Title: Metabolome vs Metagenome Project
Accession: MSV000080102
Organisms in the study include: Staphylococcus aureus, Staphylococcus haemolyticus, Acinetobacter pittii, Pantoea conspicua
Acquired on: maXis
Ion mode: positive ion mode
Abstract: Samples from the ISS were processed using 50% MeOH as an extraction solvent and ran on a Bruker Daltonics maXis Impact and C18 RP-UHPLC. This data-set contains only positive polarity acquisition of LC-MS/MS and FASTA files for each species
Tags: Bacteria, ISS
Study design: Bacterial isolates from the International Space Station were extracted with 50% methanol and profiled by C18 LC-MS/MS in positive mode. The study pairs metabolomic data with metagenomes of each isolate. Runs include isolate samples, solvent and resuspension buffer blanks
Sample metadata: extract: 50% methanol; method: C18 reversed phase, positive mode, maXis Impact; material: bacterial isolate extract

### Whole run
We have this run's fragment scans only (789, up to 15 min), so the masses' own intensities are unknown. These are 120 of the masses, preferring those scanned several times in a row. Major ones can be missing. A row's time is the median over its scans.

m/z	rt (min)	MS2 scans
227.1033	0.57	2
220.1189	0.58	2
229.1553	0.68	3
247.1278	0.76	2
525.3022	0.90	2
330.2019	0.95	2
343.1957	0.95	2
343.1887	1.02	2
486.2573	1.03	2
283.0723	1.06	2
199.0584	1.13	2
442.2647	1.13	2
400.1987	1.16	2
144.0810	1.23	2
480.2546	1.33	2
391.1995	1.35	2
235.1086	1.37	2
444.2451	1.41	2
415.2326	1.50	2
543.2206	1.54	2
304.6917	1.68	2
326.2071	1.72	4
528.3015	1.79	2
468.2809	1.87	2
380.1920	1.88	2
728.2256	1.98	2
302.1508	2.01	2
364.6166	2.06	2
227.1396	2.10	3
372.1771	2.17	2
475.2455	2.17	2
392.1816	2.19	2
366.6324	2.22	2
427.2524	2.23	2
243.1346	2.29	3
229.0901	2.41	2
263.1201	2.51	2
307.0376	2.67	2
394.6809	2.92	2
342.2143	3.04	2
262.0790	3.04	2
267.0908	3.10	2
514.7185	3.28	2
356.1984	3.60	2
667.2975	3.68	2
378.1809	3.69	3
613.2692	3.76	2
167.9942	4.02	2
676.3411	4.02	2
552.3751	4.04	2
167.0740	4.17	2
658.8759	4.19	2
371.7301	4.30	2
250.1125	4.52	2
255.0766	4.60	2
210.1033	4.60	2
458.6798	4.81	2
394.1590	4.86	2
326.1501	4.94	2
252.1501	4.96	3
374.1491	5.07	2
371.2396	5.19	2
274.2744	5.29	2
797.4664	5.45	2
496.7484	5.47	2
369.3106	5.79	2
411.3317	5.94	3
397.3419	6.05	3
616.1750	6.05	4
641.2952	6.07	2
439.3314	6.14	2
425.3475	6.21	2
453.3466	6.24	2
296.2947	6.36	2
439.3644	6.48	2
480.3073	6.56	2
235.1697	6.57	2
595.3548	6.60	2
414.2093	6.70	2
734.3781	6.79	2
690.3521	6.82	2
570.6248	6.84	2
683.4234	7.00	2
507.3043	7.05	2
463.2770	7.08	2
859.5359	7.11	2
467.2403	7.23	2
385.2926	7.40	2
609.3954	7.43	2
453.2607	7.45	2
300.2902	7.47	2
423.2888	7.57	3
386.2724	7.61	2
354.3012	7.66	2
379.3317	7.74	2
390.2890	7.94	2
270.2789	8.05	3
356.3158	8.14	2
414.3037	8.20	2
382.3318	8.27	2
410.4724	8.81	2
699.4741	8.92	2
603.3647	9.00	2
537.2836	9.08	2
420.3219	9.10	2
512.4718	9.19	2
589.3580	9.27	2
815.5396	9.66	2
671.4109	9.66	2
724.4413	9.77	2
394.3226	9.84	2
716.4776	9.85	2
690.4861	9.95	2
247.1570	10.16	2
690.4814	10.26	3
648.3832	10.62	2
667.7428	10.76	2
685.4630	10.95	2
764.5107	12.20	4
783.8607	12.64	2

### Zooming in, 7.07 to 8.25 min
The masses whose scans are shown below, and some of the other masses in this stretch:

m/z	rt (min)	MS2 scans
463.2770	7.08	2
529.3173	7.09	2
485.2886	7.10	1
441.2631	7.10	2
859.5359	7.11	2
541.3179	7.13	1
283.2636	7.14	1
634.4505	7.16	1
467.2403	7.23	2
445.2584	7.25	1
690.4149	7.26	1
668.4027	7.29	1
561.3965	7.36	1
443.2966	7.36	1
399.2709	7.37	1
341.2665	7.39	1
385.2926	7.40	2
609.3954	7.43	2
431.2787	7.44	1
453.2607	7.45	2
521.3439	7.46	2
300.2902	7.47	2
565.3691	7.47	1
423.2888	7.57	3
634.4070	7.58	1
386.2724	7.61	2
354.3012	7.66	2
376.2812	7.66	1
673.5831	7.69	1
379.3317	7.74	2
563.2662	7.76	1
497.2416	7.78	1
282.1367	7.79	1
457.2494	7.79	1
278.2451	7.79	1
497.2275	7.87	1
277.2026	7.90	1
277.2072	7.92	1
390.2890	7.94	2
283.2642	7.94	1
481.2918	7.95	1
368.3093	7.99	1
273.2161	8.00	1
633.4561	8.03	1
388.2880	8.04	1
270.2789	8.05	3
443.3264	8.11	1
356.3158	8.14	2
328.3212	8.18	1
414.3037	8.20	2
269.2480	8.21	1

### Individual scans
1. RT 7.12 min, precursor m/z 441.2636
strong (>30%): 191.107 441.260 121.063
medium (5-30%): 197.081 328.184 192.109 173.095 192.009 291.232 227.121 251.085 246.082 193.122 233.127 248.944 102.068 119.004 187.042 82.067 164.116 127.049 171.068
Ion formula probably C27H37O5+. A better scan would help confirm this. Much of the strong signal is not assigned to this ion.

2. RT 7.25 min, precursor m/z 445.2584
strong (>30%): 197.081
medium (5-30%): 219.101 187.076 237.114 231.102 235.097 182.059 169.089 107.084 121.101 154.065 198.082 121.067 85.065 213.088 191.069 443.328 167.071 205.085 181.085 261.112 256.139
Small ions: 121.101 C9H13+, 85.065 C5H9O+.

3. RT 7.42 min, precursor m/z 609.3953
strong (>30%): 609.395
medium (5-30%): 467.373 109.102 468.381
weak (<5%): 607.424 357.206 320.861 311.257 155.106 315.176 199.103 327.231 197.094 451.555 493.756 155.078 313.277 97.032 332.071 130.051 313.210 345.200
Small ions: 109.102 C8H13+.

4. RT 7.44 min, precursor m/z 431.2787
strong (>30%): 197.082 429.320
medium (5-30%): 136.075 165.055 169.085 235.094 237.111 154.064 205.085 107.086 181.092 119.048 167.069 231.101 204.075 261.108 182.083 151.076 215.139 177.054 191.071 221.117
Small ions: 107.086 C8H11+.

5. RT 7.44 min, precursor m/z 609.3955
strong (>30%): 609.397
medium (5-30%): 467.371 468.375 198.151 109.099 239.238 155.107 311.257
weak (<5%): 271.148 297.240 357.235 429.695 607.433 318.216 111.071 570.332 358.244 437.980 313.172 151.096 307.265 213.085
Small ions: 155.107 C9H15O2+.

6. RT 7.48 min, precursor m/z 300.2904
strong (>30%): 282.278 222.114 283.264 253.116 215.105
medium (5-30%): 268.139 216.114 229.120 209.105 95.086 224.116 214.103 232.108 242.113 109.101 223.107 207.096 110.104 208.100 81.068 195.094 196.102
Composition C18H38NO2+; not identified further. Much of the strong signal is not assigned to this ion.

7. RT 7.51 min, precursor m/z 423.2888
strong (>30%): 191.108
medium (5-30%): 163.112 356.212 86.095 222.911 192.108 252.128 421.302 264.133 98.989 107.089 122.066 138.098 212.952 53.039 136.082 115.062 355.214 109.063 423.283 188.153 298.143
Small ions: 163.112 C11H15O+, 86.095 C5H12N+, 53.039 C4H5+.

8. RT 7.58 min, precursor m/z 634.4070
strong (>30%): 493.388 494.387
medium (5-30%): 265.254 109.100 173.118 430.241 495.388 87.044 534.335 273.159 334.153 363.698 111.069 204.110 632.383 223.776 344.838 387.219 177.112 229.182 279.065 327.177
Ion formula probably C32H61NO9P+.

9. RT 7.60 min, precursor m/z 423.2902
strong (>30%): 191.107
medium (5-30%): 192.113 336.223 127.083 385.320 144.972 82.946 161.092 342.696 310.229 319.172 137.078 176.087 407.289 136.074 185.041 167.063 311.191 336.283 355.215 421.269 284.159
Ion formula probably C28H39O3+. A better scan would help confirm this. Much of the strong signal is not assigned to this ion.

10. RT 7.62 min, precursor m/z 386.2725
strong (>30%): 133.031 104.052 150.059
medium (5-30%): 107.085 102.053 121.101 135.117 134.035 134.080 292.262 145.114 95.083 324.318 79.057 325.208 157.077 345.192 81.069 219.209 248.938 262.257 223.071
Composition C21H40NO3S+; not identified further.

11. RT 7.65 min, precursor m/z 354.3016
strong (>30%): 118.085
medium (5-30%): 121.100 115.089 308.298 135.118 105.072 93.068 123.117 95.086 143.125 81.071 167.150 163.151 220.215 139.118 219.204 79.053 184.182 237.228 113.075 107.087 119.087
Composition C21H40NO3+; not identified further. Estimated probability 0.99. Class: Carboxylic acids and derivatives.
Peak assignments:
79.053: C6H7+
95.086: C7H11+
118.085: C5H12NO2+
121.100: C9H13+
123.117: C9H15+

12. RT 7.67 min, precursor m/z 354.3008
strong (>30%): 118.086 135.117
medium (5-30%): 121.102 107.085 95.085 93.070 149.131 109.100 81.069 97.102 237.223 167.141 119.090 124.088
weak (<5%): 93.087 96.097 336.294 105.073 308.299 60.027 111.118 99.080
Ion C21H40NO3+, likely [M+H]+ of C21H39NO3; structure open. Estimated probability 0.89. Class: Carboxylic acids and derivatives.
Peak assignments:
81.069: C6H9+
93.070: C7H9+
95.085: C7H11+
97.102: C7H13+
99.080: C6H11O+
107.085: C8H11+
109.100: C8H13+
118.086: C5H12NO2+
121.102: C9H13+
135.117: C10H15+

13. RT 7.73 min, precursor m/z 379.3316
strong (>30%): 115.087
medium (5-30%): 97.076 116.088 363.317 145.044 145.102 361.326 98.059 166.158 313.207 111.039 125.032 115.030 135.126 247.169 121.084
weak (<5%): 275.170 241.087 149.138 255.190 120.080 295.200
Ion C23H43N2O2+, likely [M+H]+ of C23H42N2O2; structure open. Estimated probability 0.72.
Peak assignments:
97.076: C5H9N2+
98.059: C5H8NO+
115.087: C5H11N2O+
120.080: C8H10N+
145.102: C11H13+
166.158: C11H20N+

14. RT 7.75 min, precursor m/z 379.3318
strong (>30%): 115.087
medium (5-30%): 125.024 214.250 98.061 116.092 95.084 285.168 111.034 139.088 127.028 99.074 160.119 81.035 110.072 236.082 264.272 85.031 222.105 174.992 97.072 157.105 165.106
Ion formula probably C23H43N2O2+.

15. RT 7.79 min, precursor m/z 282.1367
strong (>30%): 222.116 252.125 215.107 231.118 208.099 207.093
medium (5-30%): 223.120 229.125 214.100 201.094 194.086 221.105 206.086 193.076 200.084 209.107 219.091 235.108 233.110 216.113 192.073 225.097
Ranked ion formulas (unconfirmed): C14H21ClN3O+, score 0.09. Losses from the precursor: CH2O to 252.125, C2H4O2 to 222.116.

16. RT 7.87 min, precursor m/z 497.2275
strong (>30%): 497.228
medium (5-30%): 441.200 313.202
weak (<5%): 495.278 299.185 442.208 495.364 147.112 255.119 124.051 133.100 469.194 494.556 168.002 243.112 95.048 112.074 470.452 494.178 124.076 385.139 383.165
Losses from the precursor: C2H4 to 469.194. Small ions: 147.112 C6H15N2O2+, 133.100 C10H13+, 124.076 C7H10NO+.

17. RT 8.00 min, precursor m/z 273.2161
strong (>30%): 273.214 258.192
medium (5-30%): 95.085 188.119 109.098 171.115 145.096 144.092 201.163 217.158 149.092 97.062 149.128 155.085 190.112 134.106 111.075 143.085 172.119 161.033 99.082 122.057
Small ions: 149.128 C6H17N2O2+, 95.085 C7H11+.

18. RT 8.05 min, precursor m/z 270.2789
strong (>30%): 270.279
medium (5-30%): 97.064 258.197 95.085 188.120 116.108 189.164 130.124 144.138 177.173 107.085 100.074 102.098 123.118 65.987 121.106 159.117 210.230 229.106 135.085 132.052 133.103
Ion formula probably C17H36NO+.

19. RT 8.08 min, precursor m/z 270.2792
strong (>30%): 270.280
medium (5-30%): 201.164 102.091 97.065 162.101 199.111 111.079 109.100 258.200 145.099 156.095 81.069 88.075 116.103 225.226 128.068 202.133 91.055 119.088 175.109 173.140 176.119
Ion formula probably C17H36NO+.

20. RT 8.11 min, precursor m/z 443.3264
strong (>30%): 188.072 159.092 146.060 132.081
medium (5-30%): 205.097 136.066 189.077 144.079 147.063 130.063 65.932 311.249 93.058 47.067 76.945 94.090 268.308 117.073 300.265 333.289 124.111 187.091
Composition C27H43N2O3+; not identified further. Estimated probability 0.99. Class: Carboxylic acids and derivatives.
Peak assignments:
93.058: C6H7N+•
132.081: C9H10N+
146.060: C9H8NO+
159.092: C10H11N2+
205.097: C11H13N2O2+
311.249: C21H31N2+
333.289: C21H37N2O+

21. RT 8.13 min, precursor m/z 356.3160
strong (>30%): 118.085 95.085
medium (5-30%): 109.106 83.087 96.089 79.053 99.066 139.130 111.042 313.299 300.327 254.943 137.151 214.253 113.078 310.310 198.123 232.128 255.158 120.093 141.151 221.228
Tentatively N-Palmitoyl valine, CCCCCCCCCCCCCCCC(=O)NC(C(=O)O)C(C)C or a related isomer (C21H41NO3, [M+H]+). Estimated probability 0.65. Class: Carboxylic acids and derivatives.
Peak assignments:
79.053: C6H7+
95.085: C7H11+
118.085: C5H12NO2+
214.253: C14H32N+
300.327: C19H42NO+ (loss of C2O2)
310.310: C20H40NO+ (loss of CH2O2)
Possible structures for C21H41NO3 [M+H]+ (probability):
N-Palmitoyl valine, CCCCCCCCCCCCCCCC(=O)NC(C(=O)O)C(C)C, p=0.20
none of these, p=0.80

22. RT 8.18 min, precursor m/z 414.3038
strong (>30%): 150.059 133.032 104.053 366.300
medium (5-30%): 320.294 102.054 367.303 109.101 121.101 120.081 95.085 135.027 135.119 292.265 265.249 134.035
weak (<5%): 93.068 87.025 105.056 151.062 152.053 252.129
C23H43NO3S, seen as [M+H]+: FA 18:1 amide of methionine. (N-acyl amide).
Peak assignments:
87.025: C4H7S+
95.085: C7H11+
102.054: C4H8NO2+
104.053: C4H10NS+
109.101: C8H13+
120.081: C8H10N+
121.101: C9H13+
133.032: C5H9O2S+
150.059: C5H12NO2S+
152.053: C8H10NS+
320.294: C21H38NO+ (loss of C2H6O2S)
366.300: C22H40NO3+ (loss of CH4S)

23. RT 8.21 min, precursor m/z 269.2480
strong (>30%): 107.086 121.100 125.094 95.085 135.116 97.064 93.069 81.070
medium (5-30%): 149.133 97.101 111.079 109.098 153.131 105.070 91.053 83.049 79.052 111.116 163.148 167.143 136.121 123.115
Composition C17H33O2+; not identified further. Estimated probability 1.00.
Peak assignments:
81.070: C6H9+
83.049: C5H7O+
91.053: C7H7+
93.069: C7H9+
95.085: C7H11+
97.064: C6H9O+
97.101: C7H13+
105.070: C8H9+
107.086: C8H11+
111.116: C8H15+
121.100: C9H13+
135.116: C10H15+
167.143: C11H19O+

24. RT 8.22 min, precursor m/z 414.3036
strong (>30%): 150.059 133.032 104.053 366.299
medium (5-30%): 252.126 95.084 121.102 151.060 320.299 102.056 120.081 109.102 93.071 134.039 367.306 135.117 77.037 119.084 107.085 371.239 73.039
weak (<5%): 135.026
[M+H]+ of FA 18:1 amide of methionine, C23H43NO3S; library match, given at the level the spectrum supports. Double-bond position and branching are not determined. Class: N-acyl amide.
Peak assignments:
104.053: C4H10NS+
107.085: C8H11+
120.081: C8H10N+
121.102: C9H13+
133.032: C5H9O2S+
135.026: C8H7S+
135.117: C10H15+
150.059: C5H12NO2S+
366.299: C22H40NO3+ (loss of CH4S)

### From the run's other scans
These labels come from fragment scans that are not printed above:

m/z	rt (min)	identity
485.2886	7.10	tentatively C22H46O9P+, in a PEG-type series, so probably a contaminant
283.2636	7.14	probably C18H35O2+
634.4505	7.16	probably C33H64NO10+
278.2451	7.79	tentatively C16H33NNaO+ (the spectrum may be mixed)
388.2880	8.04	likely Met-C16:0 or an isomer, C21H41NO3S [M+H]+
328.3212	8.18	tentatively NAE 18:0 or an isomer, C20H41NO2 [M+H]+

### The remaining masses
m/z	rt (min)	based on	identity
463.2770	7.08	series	probably a PEG-type polymer or detergent, in a series with steps of C2H4O
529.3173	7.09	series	probably a PEG-type polymer or detergent, in a series with steps of C2H4O
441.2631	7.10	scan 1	tentatively C27H37O5+ (the spectrum may be mixed), in a PEG-type series, so probably a contaminant
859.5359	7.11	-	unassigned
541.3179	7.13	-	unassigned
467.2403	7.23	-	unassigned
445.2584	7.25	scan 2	unassigned
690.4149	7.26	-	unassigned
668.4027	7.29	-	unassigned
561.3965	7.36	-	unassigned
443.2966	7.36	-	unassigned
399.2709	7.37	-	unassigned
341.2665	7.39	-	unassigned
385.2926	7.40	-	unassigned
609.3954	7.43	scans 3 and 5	unassigned
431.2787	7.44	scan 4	unassigned
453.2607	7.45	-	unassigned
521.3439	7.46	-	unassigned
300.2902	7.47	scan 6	probably C18H38NO2+ (the spectrum may be mixed)
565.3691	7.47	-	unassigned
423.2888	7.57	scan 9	tentatively C28H39O3+ (the spectrum may be mixed)
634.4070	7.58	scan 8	tentatively C32H61NO9P+
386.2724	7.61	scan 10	probably C21H40NO3S+
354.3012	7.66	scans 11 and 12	probably C21H39NO3 [M+H]+
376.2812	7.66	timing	probably [M+Na]+ of the molecule that gives 354.3012 (C21H39NO3)
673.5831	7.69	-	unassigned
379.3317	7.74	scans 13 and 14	probably C23H42N2O2 [M+H]+
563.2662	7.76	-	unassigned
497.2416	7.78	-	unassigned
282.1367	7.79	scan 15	unassigned
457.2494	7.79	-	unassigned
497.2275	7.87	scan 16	unassigned
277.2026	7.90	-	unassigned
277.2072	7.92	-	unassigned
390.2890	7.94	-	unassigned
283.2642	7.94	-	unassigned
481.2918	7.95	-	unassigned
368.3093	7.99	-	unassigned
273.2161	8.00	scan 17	unassigned
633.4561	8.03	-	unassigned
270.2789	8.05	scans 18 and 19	tentatively C17H36NO+
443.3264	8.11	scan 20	C27H43N2O3+
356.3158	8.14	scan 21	tentatively N-Palmitoyl valine or an isomer, C21H41NO3 [M+H]+
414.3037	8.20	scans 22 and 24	putatively FA 18:1 amide of methionine, C23H43NO3S [M+H]+
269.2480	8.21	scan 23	C17H33O2+

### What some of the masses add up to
- At 7.66 min, 2 masses probably come from one molecule, C21H39NO3: 354.3012 [M+H]+ and 376.2812 [M+Na]+.